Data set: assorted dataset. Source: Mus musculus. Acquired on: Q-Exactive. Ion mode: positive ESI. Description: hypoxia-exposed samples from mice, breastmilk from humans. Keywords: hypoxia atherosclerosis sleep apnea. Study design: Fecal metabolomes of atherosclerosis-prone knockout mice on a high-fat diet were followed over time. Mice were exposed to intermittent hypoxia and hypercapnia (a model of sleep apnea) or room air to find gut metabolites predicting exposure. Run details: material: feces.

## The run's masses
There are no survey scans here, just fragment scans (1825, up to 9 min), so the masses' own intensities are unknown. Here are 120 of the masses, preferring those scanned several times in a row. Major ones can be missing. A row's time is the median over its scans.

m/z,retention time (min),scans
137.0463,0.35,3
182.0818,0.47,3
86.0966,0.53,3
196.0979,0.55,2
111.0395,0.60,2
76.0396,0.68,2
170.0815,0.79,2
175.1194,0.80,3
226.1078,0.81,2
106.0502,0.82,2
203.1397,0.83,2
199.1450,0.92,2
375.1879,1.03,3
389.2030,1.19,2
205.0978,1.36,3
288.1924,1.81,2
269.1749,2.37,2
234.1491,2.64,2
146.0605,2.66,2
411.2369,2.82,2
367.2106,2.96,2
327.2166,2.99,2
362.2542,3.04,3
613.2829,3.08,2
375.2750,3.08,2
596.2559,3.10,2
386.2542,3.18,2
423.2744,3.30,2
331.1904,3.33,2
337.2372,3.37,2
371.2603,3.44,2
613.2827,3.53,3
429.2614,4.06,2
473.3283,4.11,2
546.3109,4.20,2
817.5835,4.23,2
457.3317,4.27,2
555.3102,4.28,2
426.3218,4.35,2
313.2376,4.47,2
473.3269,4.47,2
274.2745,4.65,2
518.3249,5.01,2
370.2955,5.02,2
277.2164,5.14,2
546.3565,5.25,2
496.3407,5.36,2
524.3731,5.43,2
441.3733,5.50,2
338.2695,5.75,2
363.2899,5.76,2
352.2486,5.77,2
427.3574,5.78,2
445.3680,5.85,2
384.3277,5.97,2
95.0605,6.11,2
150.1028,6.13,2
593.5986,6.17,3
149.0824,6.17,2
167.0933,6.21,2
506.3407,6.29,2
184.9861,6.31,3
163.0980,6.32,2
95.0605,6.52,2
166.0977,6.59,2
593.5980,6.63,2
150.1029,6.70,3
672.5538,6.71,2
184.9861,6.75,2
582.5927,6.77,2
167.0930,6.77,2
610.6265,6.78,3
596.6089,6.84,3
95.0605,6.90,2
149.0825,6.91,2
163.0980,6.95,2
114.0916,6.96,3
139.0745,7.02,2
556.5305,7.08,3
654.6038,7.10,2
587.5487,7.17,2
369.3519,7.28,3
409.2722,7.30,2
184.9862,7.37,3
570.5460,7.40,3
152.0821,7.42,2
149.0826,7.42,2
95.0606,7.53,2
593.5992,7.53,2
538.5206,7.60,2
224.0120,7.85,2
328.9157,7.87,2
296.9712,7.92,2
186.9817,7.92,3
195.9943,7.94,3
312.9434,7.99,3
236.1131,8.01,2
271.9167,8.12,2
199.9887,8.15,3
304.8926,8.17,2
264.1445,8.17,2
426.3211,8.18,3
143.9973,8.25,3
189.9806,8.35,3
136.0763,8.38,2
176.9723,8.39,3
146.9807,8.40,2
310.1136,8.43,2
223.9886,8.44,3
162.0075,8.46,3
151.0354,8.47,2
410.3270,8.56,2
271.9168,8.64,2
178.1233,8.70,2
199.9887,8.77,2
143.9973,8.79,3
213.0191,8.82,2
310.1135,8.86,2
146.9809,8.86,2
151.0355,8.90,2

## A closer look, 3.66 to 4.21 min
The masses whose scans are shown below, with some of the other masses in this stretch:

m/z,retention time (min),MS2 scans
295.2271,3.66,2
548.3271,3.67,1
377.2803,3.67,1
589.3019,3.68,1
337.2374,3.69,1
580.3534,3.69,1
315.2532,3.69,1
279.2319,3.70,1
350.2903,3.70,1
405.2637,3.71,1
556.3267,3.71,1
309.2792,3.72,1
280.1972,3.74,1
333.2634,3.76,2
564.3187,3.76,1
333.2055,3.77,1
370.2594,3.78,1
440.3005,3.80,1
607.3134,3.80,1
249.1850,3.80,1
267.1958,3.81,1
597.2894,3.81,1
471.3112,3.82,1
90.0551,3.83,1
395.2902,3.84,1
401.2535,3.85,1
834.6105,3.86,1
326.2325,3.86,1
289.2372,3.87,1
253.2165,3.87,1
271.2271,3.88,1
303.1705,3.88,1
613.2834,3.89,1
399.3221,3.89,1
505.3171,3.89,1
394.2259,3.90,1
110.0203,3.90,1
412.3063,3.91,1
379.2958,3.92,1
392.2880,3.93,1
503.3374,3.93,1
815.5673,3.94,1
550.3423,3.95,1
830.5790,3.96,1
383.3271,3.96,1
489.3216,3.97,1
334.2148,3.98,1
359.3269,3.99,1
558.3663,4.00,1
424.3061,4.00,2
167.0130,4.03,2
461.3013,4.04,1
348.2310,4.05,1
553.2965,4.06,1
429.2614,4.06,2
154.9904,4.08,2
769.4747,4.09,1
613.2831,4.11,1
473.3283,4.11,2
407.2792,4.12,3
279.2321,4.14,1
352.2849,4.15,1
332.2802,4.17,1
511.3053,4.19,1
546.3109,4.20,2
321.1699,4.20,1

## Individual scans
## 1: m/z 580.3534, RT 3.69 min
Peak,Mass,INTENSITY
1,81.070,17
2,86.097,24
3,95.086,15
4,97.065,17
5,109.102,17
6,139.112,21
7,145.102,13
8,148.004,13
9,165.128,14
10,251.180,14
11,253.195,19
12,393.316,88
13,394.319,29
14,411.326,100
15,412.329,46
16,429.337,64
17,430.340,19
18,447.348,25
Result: Low-mass fragments fit 145.102 C11H13+, 139.112 C9H15O+, 109.102 C8H13+, 97.065 C6H9O+, 95.086 C7H11+, 86.097 C5H12N+, 81.070 C6H9+.

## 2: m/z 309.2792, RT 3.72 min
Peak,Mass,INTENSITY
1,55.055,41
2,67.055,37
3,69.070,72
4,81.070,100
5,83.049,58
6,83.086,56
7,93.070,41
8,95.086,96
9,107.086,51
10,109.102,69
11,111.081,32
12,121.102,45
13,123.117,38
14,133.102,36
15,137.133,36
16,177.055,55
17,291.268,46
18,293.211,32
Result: Losses from the precursor: H2O to 291.268. Low-mass fragments fit 137.133 C10H17+, 123.117 C9H15+, 111.081 C7H11O+, 109.102 C8H13+, 107.086 C8H11+, 95.086 C7H11+, 93.070 C7H9+, 83.086 C6H11+, 83.049 C5H7O+, 81.070 C6H9+, 69.070 C5H9+, 67.055 C5H7+, 55.055 C4H7+.

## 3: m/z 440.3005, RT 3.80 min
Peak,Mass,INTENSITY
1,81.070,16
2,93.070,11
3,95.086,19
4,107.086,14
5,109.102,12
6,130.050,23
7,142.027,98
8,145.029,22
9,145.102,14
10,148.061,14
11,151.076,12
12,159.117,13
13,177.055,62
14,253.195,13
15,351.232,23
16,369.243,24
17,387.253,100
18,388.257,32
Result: Best ion formula, uncertain: C24H42NO6+.
Peak formulas, by exact mass:
- m/z 387.253 C24H35O4+ (2 H2O + NH3 lost)
- m/z 369.243 C24H33O3+
- m/z 351.232 C24H31O2+
- m/z 177.055 C10H9O3+
- m/z 159.117 C12H15+
- m/z 151.076 C9H11O2+
- m/z 145.102 C11H13+
- m/z 145.029 C9H5O2+
- m/z 142.027 C6H6O4+•
- m/z 109.102 C8H13+
- m/z 107.086 C8H11+
- m/z 95.086 C7H11+
- m/z 93.070 C7H9+
- m/z 81.070 C6H9+

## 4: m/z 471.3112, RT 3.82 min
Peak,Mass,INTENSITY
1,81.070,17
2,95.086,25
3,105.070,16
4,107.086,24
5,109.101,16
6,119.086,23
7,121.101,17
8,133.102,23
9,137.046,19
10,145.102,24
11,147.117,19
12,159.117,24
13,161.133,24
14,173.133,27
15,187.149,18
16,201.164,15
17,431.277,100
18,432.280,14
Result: Likely formula C29H42O5 ([M+H]+, ion C29H43O5+).
Peak formulas, by exact mass:
- m/z 201.164 C15H21+
- m/z 187.149 C14H19+
- m/z 173.133 C13H17+
- m/z 161.133 C12H17+
- m/z 159.117 C12H15+
- m/z 147.117 C11H15+
- m/z 145.102 C11H13+
- m/z 119.086 C9H11+
- m/z 109.101 C8H13+
- m/z 107.086 C8H11+
- m/z 105.070 C8H9+
- m/z 95.086 C7H11+
- m/z 81.070 C6H9+

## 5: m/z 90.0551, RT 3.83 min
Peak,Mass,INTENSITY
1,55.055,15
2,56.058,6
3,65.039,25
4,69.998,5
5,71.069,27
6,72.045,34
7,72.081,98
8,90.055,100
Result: Likely formula C3H7NO2 ([M+H]+, ion C3H8NO2+). Some main peaks are unassigned, so the spectrum may be mixed.

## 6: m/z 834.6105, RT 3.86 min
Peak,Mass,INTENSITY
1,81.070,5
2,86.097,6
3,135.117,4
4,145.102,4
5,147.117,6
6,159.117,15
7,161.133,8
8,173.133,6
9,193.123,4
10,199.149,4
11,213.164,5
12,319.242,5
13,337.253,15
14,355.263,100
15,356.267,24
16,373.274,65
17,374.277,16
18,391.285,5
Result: Best ion formula, uncertain: C48H84NO10+.
Peak formulas, by exact mass:
- m/z 391.285 C24H39O4+
- m/z 373.274 C24H37O3+
- m/z 355.263 C24H35O2+
- m/z 337.253 C24H33O+
- m/z 319.242 C24H31+
- m/z 213.164 C16H21+
- m/z 173.133 C13H17+
- m/z 161.133 C12H17+
- m/z 159.117 C12H15+
- m/z 147.117 C11H15+
- m/z 145.102 C11H13+
- m/z 135.117 C10H15+
- m/z 81.070 C6H9+

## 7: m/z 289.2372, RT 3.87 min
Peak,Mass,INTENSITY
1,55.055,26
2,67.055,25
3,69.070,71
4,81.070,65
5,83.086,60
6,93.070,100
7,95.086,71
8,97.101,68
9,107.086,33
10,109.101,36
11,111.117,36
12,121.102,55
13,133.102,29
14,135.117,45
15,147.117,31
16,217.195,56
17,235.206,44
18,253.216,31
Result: Likely formula C16H32O4 ([M+H]+, ion C16H33O4+).
Peak formulas, by exact mass:
- m/z 253.216 C16H29O2+ (2 H2O lost)
- m/z 235.206 C16H27O+ (3 H2O lost)
- m/z 217.195 C16H25+
- m/z 147.117 C11H15+
- m/z 135.117 C10H15+
- m/z 111.117 C8H15+
- m/z 109.101 C8H13+
- m/z 107.086 C8H11+
- m/z 97.101 C7H13+
- m/z 95.086 C7H11+
- m/z 93.070 C7H9+
- m/z 83.086 C6H11+
- m/z 81.070 C6H9+
- m/z 69.070 C5H9+
- m/z 67.055 C5H7+
- m/z 55.055 C4H7+
Chance of each structure for C16H32O4 [M+H]+:
- 10,16-dihydroxyhexadecanoic acid, O=C(O)CCCCCCCCC(O)CCCCCCO (0.13)
- 9,16-dihydroxy-palmitic acid, O=C(O)CCCCCCCC(O)CCCCCCCO (0.05)
- 11,16-dihydroxyhexadecanoic acid, O=C(O)CCCCCCCCCC(O)CCCCCO (0.03)
- something else (0.79)

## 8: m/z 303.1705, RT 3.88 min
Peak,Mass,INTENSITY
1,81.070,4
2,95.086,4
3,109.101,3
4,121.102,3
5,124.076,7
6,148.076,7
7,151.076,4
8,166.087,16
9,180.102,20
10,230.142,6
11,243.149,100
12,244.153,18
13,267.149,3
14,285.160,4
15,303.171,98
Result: [M+H]+ of C17H22N2O3; a weak lead is CCC1=C(C)C(=O)NC1=Cc1[nH]c(C)c(CCC(=O)O)c1C or something close to it.
Peak formulas, by exact mass:
- m/z 303.171 precursor
- m/z 285.160 C17H21N2O2+ (H2O lost)
- m/z 243.149 C15H19N2O+ (C2H4O2 lost)
- m/z 180.102 C10H14NO2+
- m/z 166.087 C9H12NO2+
- m/z 151.076 C9H11O2+
- m/z 148.076 C9H10NO+
- m/z 124.076 C7H10NO+
- m/z 81.070 C6H9+
Chance of each structure for C17H22N2O3 [M+H]+:
- CCC1=C(C)C(=O)NC1=Cc1[nH]c(C)c(CCC(=O)O)c1C (0.29)
- CCC1=C(CC)C(=Cc2[nH]cc(CCC(=O)O)c2C)NC1=O (0.05)
- CCC1=C(C)C(=O)NC1=Cc1cc(C)c(CCCC(=O)O)[nH]1 (0.04)
- something else (0.62)

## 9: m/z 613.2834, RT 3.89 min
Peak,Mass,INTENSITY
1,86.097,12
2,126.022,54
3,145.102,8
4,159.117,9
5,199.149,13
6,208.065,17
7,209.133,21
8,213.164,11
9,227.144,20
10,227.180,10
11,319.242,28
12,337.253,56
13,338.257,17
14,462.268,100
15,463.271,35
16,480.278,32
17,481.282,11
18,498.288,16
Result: [M+NH4]+ of C26H45NO10S2; a weak lead is 3-Sulfocholyltaurine, CC(CCC(=O)NCCS(=O)(=O)O)C1CCC2C3C(O)CC4CC(OS(=O)(=O)O)CCC4(C)C3CC(O)C12C or something close to it.
Peak formulas, by exact mass:
- m/z 227.180 C17H23+
- m/z 227.144 C16H19O+
- m/z 213.164 C16H21+
- m/z 208.065 C7H14NO4S+
- m/z 199.149 C15H19+
- m/z 159.117 C12H15+
- m/z 145.102 C11H13+
- m/z 126.022 C2H8NO3S+
- m/z 86.097 C5H12N+
Chance of each structure for C26H45NO10S2 [M+NH4]+:
- 3-Sulfocholyltaurine, CC(CCC(=O)NCCS(=O)(=O)O)C1CCC2C3C(O)CC4CC(OS(=O)(=O)O)CCC4(C)C3CC(O)C12C (0.28)
- CC(CCC(=O)NCCS(=O)(=O)O)C1CCC2C3C(OS(=O)(=O)O)CC4CC(O)CCC4(C)C3CC(O)C12C (0.14)
- CC(CCC(=O)NCCS(=O)(=O)O)C1CCC2C3C(O)CC4CC(O)CCC4(C)C3CC(OS(=O)(=O)O)C12C (in silico) (0.03)
- something else (0.55)

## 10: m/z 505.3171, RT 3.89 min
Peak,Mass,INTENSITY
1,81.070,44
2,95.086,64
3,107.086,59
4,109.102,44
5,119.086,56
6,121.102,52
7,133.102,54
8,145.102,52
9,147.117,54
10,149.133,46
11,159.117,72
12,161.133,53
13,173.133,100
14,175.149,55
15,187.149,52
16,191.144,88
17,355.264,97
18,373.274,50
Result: Losses from the precursor: C5H8O4 to 373.274. Low-mass fragments fit 173.133 C13H17+, 161.133 C12H17+, 159.117 C12H15+, 149.133 C11H17+, 147.117 C11H15+, 145.102 C11H13+, 119.086 C9H11+, 109.102 C8H13+, 107.086 C8H11+, 95.086 C7H11+, 81.070 C6H9+.

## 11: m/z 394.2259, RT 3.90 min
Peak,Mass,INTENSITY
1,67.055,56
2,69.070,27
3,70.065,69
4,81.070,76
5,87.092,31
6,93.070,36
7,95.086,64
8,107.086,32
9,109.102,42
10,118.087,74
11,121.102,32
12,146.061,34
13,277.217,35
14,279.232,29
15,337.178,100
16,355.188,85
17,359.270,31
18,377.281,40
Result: Ion formula C18H36NO6S+; adduct and structure open. This scan alone may not settle the call.
Peak formulas, by exact mass:
- m/z 109.102 C8H13+
- m/z 107.086 C8H11+
- m/z 95.086 C7H11+
- m/z 93.070 C7H9+
- m/z 81.070 C6H9+
- m/z 69.070 C5H9+
- m/z 67.055 C5H7+

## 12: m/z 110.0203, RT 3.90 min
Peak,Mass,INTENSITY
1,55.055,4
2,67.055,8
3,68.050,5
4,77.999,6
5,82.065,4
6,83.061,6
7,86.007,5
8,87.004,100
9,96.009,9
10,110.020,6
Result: Not annotated.

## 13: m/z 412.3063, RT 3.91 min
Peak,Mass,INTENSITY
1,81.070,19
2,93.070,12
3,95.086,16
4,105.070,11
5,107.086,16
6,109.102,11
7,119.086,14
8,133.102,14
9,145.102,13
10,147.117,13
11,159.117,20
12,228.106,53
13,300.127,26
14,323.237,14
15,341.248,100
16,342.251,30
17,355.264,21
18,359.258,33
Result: [M+NH4]+ of C23H38O5; best candidate, uncertain: Norcholic acid, CC(CC(=O)O)C1CCC2C3C(O)CC4CC(O)CCC4(C)C3CC(O)C12C.
Peak formulas, by exact mass:
- m/z 359.258 C23H35O3+ (2 H2O + NH3 lost)
- m/z 341.248 C23H33O2+
- m/z 323.237 C23H31O+
- m/z 159.117 C12H15+
- m/z 147.117 C11H15+
- m/z 145.102 C11H13+
- m/z 119.086 C9H11+
- m/z 109.102 C8H13+
- m/z 107.086 C8H11+
- m/z 105.070 C8H9+
- m/z 95.086 C7H11+
- m/z 93.070 C7H9+
- m/z 81.070 C6H9+
Chance of each structure for C23H38O5 [M+NH4]+:
- Norcholic acid, CC(CC(=O)O)C1CCC2C3C(O)CC4CC(O)CCC4(C)C3CC(O)C12C (0.50)
- CC(CCC(=O)O)C1CCC2C1C(O)CC1C2C(O)CC2CC(O)CCC21C (0.08)
- CC(CCC(=O)O)C1CCC2C3C(O)CC4CC(O)CCC4C3CC(O)C12C (0.05)
- Noravicholic acid, CC(CC(=O)O)C1C(O)CC2C3C(O)CC4CC(O)CCC4(C)C3CCC21C (0.04)
- CC(CCC(=O)O)C1C(O)CC2C1CCC1C2C(O)CC2CC(O)CCC21C (0.04)
- something else (0.29)

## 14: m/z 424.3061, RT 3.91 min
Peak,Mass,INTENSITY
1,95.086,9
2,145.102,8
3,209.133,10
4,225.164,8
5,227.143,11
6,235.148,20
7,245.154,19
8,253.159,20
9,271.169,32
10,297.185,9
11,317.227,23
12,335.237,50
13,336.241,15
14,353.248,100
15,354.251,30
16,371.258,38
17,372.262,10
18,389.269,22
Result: [M+NH4]+ of C24H38O5; best candidate, uncertain: 7-Ketodeoxycholic acid, CC(CCC(=O)O)C1CCC2C3C(=O)CC4CC(O)CCC4(C)C3CC(O)C12C.
Peak formulas, by exact mass:
- m/z 389.269 C24H37O4+ (H2O + NH3 lost)
- m/z 371.258 C24H35O3+ (2 H2O + NH3 lost)
- m/z 353.248 C24H33O2+
- m/z 335.237 C24H31O+
- m/z 227.143 C16H19O+
- m/z 225.164 C17H21+
- m/z 209.133 C16H17+
- m/z 145.102 C11H13+
- m/z 95.086 C7H11+
Chance of each structure for C24H38O5 [M+NH4]+:
- 7-Ketodeoxycholic acid, CC(CCC(=O)O)C1CCC2C3C(=O)CC4CC(O)CCC4(C)C3CC(O)C12C (0.67)
- something else (0.33)

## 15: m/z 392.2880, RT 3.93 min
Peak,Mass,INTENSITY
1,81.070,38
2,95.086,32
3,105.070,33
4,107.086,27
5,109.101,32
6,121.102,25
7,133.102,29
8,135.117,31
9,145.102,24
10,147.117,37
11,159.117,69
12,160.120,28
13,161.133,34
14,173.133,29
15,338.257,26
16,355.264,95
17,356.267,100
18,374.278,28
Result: Likely formula C24H38O4 ([M+H]+, ion C24H39O4+). The selected precursor is its M+1 isotope peak.

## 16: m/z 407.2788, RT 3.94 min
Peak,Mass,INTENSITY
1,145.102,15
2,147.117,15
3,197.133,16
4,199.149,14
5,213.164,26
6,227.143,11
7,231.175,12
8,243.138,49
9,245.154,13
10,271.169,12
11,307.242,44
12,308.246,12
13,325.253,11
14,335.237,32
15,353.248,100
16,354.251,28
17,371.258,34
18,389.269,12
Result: 3-alpha-7-beta-12-keto, C24H38O5, [M+H]+, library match (level 2). SMILES CC12C(=O)CC3C(C(O)CC4CC(O)CCC43C)C1CCC2C(C)CCC(=O)O. Compound class: Steroids and steroid derivatives.
Peak formulas, by exact mass:
- m/z 389.269 C24H37O4+ (H2O lost)
- m/z 371.258 C24H35O3+ (2 H2O lost)
- m/z 353.248 C24H33O2+ (3 H2O lost)
- m/z 335.237 C24H31O+
- m/z 325.253 C23H33O+
- m/z 307.242 C23H31+
- m/z 245.154 C16H21O2+
- m/z 231.175 C16H23O+
- m/z 213.164 C16H21+
- m/z 199.149 C15H19+
- m/z 197.133 C15H17+
- m/z 147.117 C11H15+
- m/z 145.102 C11H13+

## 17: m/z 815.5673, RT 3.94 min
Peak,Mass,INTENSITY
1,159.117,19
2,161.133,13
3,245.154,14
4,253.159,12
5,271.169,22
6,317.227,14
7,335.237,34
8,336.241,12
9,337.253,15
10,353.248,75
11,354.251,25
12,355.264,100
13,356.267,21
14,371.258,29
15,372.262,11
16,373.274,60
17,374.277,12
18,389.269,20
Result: Low-mass fragments fit 161.133 C12H17+, 159.117 C12H15+.

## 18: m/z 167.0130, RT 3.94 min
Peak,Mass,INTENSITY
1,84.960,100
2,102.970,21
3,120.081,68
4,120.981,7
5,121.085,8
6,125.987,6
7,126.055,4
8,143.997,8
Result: Probably not a sample metabolite as such: calcium adduct ion, CaC5H7N2O2+. This scan alone may not settle the call.

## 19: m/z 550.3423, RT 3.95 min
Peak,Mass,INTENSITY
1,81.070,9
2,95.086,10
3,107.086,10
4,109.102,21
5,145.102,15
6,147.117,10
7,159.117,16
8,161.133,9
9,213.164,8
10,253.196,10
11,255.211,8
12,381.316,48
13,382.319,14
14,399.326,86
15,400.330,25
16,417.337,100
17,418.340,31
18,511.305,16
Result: Ion formula C27H52NO8S+; adduct and structure open.

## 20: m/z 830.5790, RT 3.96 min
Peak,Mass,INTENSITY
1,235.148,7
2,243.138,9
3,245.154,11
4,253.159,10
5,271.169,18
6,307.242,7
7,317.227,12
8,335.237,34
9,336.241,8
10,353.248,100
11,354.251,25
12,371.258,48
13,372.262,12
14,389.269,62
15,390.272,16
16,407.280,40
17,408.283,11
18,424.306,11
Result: Elutes with scan 14, and the two masses fit one molecule, C24H38O5, as [M+NH4]+ there and [2M+NH4]+ here. Without that clue: [2M+NH4]+ of C24H38O5; probably 3-Dehydrocholic acid, CC(CCC(=O)O)C1CCC2C3C(O)CC4CC(=O)CCC4(C)C3CC(O)C12C or a near isomer. Another ion of the same compound would help confirm this.
Peak formulas, by exact mass:
- m/z 424.306 C24H42NO5+
- m/z 407.280 C24H39O5+
- m/z 389.269 C24H37O4+
- m/z 371.258 C24H35O3+
- m/z 353.248 C24H33O2+
- m/z 335.237 C24H31O+
- m/z 317.227 C24H29+
- m/z 307.242 C23H31+
- m/z 271.169 C18H23O2+
- m/z 253.159 C18H21O+
- m/z 245.154 C16H21O2+
- m/z 243.138 C16H19O2+
- m/z 235.148 C18H19+

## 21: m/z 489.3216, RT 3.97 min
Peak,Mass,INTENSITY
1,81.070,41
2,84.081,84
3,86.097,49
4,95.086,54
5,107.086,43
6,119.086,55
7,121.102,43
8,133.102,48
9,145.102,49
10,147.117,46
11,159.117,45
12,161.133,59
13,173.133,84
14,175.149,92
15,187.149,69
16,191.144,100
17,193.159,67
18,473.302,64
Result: Low-mass fragments fit 173.133 C13H17+, 161.133 C12H17+, 159.117 C12H15+, 147.117 C11H15+, 145.102 C11H13+, 119.086 C9H11+, 107.086 C8H11+, 95.086 C7H11+, 86.097 C5H12N+, 84.081 C5H10N+, 81.070 C6H9+.

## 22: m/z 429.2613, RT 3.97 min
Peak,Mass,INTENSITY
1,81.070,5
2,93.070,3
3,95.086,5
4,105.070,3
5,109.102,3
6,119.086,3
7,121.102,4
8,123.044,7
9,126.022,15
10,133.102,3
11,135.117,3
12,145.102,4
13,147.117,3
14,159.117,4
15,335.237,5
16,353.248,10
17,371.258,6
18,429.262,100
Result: Elutes with scan 16, and together they fit one molecule, C24H38O5, as [M+H]+ there and [M+Na]+ here. So this ion is probably C24H38NaO5+.
Peak formulas, by exact mass:
- m/z 429.262 precursor
- m/z 353.248 C24H33O2+
- m/z 335.237 C24H31O+
- m/z 159.117 C12H15+
- m/z 147.117 C11H15+
- m/z 145.102 C11H13+
- m/z 135.117 C10H15+
- m/z 123.044 C7H7O2+
- m/z 119.086 C9H11+
- m/z 109.102 C8H13+
- m/z 105.070 C8H9+
- m/z 95.086 C7H11+
- m/z 93.070 C7H9+
- m/z 81.070 C6H9+

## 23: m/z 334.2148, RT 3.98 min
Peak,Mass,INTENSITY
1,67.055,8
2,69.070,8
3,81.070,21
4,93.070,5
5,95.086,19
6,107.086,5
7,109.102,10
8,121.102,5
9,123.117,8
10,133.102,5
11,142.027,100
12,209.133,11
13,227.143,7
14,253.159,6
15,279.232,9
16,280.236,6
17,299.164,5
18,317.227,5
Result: Low-mass fragments fit 123.117 C9H15+, 109.102 C8H13+, 107.086 C8H11+, 95.086 C7H11+, 93.070 C7H9+, 81.070 C6H9+, 69.070 C5H9+, 67.055 C5H7+.

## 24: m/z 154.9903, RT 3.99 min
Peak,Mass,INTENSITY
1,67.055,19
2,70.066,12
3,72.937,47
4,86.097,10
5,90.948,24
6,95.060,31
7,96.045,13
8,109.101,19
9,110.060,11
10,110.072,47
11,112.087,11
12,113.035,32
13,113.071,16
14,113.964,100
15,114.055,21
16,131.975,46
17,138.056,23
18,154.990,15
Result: Probably not a sample metabolite as such: iron adduct ion, FeC4H7N2O+.

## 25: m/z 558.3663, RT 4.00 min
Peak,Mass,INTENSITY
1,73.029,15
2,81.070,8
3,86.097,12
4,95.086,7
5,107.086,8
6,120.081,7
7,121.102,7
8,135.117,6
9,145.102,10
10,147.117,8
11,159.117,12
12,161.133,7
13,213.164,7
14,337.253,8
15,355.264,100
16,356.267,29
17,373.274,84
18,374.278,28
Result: Likely formula C29H48O9 ([M+NH4]+, ion C29H52NO9+). Some main peaks are unassigned, so the spectrum may be mixed.

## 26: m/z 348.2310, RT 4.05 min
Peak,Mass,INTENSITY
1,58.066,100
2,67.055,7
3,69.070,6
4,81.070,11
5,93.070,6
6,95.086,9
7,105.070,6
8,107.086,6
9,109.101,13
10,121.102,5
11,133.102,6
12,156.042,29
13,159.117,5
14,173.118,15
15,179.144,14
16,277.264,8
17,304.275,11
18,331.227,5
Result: Low-mass fragments fit 173.118 C9H17O3+, 159.117 C12H15+, 109.101 C8H13+, 107.086 C8H11+, 105.070 C8H9+, 95.086 C7H11+, 93.070 C7H9+, 81.070 C6H9+, 69.070 C5H9+, 67.055 C5H7+, 58.066 C3H8N+.

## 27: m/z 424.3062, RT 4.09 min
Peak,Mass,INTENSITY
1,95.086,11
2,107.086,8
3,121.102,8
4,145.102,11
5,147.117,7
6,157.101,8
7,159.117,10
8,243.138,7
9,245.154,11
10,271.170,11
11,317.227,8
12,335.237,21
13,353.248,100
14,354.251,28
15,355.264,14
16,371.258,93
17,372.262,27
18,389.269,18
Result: Elutes with scan 20, and together they fit one molecule, C24H38O5, as [2M+NH4]+ there and [M+NH4]+ here. [M+NH4]+ of C24H38O5; probably 3-Dehydrocholic acid, CC(CCC(=O)O)C1CCC2C3C(O)CC4CC(=O)CCC4(C)C3CC(O)C12C or a near isomer.
Peak formulas, by exact mass:
- m/z 389.269 C24H37O4+ (H2O + NH3 lost)
- m/z 371.258 C24H35O3+ (2 H2O + NH3 lost)
- m/z 353.248 C24H33O2+
- m/z 335.237 C24H31O+
- m/z 159.117 C12H15+
- m/z 157.101 C12H13+
- m/z 147.117 C11H15+
- m/z 145.102 C11H13+
- m/z 107.086 C8H11+
- m/z 95.086 C7H11+
Chance of each structure for C24H38O5 [M+NH4]+:
- 3-Dehydrocholic acid, CC(CCC(=O)O)C1CCC2C3C(O)CC4CC(=O)CCC4(C)C3CC(O)C12C (0.38)
- something else (0.62)

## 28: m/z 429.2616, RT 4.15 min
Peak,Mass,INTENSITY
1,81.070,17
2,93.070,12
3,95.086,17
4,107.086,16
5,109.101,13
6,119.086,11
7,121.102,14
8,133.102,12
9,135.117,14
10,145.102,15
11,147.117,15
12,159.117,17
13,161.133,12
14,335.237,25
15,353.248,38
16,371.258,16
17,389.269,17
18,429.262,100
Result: This mass peaks at the same time as that of scan 16, and the two masses fit one molecule, C24H38O5, as [M+H]+ there and [M+Na]+ here. Without that clue: Low-mass fragments fit 161.133 C12H17+, 159.117 C12H15+, 147.117 C11H15+, 145.102 C11H13+, 135.117 C10H15+, 119.086 C9H11+, 109.101 C8H13+, 107.086 C8H11+, 95.086 C7H11+, 93.070 C7H9+, 81.070 C6H9+.

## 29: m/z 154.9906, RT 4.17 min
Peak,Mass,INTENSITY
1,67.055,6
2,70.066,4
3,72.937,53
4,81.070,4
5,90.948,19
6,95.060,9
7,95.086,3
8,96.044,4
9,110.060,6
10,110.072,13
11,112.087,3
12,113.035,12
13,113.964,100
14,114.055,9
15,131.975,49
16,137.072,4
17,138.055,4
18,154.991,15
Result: Likely inorganic or metal-containing ion.

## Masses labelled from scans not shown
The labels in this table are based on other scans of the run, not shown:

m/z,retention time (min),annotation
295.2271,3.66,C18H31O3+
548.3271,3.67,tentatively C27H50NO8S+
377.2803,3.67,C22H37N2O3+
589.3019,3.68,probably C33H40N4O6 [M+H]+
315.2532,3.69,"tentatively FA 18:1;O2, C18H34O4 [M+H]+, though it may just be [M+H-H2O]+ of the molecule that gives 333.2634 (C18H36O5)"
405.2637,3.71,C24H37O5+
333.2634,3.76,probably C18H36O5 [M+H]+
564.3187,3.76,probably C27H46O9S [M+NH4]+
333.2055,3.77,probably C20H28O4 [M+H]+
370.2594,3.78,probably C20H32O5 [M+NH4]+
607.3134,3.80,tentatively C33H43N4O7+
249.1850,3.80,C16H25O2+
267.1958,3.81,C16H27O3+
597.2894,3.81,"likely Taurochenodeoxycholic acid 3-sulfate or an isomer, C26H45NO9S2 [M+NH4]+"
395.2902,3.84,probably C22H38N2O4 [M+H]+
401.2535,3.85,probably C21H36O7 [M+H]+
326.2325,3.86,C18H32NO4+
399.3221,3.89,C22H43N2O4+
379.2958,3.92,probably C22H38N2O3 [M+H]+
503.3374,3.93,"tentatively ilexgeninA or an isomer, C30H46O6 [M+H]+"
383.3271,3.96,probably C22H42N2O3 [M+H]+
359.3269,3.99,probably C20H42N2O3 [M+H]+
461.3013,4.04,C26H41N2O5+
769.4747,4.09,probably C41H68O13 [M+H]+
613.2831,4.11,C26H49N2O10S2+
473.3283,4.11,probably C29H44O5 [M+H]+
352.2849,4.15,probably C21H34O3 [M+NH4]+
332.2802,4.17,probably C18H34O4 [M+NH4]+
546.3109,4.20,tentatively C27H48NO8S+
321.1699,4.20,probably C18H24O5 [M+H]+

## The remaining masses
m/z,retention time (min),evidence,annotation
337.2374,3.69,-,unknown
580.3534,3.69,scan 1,unknown
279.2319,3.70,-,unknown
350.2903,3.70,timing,probably [M+NH4]+ of the molecule that gives 333.2634 (C18H36O5)
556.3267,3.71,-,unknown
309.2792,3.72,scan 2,unknown
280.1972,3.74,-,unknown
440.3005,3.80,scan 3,tentatively C24H42NO6+
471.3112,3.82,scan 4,probably C29H42O5 [M+H]+
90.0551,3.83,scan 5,probably C3H7NO2 [M+H]+ (the spectrum may be mixed)
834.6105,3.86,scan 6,tentatively C48H84NO10+
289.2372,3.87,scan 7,probably C16H32O4 [M+H]+
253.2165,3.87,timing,probably [M+H-2H2O]+ of the molecule that gives 289.2372 (C16H32O4)
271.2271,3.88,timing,probably [M+H-H2O]+ of the molecule that gives 289.2372 (C16H32O4)
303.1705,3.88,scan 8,"tentatively CCC1=C(C)C(=O)NC1=Cc1[nH]c(C)c(CCC(=O)O)c1C or an isomer, C17H22N2O3 [M+H]+"
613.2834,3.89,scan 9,"tentatively 3-Sulfocholyltaurine or an isomer, C26H45NO10S2 [M+NH4]+"
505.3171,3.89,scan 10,unknown
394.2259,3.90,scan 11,probably C18H36NO6S+
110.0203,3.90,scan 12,unknown
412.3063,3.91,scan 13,"tentatively Norcholic acid, C23H38O5 [M+NH4]+"
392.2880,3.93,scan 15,perhaps an isotope peak of C24H39O4+
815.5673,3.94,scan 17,unknown
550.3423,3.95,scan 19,probably C27H52NO8S+
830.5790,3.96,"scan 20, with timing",probably [2M+NH4]+ of the molecule that gives 424.3061 (likely 3-Dehydrocholic acid or an isomer)
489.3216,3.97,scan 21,unknown
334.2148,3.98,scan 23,unknown
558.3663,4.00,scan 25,probably C29H48O9 [M+NH4]+ (the spectrum may be mixed)
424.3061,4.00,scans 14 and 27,"likely 3-Dehydrocholic acid or an isomer, C24H38O5 [M+NH4]+"
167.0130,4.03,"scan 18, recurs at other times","probably a calcium adduct ion (perhaps background, or a peak's tail)"
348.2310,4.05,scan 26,unknown
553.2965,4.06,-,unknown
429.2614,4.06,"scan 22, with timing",probably [M+Na]+ of the molecule that gives 407.2792 (putatively 3-alpha-7-beta-12-keto)
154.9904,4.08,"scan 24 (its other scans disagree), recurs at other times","probably an iron adduct ion (perhaps background, or a peak's tail)"
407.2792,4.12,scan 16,"putatively 3-alpha-7-beta-12-keto, C24H38O5 [M+H]+"
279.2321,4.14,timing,probably [M+H-2H2O]+ of the molecule that gives 332.2802 (C18H34O4)
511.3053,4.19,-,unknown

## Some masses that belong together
- At 3.76 min, 2 masses probably come from one molecule, C18H36O5: 333.2634 [M+H]+ and 350.2903 [M+NH4]+.
- At 3.87 min, 3 masses probably come from one molecule, C16H32O4: 289.2372 [M+H]+, 271.2271 [M+H-H2O]+ and 253.2165 [M+H-2H2O]+.
- At 4.00 min, 2 masses probably come from one molecule, likely 3-Dehydrocholic acid or an isomer (C24H38O5): 424.3061 [M+NH4]+ and 830.5790 [2M+NH4]+.
- At 4.12 min, 2 masses probably come from one molecule, putatively 3-alpha-7-beta-12-keto (C24H38O5): 407.2792 [M+H]+ and 429.2614 [M+Na]+.
- At 4.17 min, 2 masses probably come from one molecule, C18H34O4: 332.2802 [M+NH4]+ and 279.2321 [M+H-2H2O]+.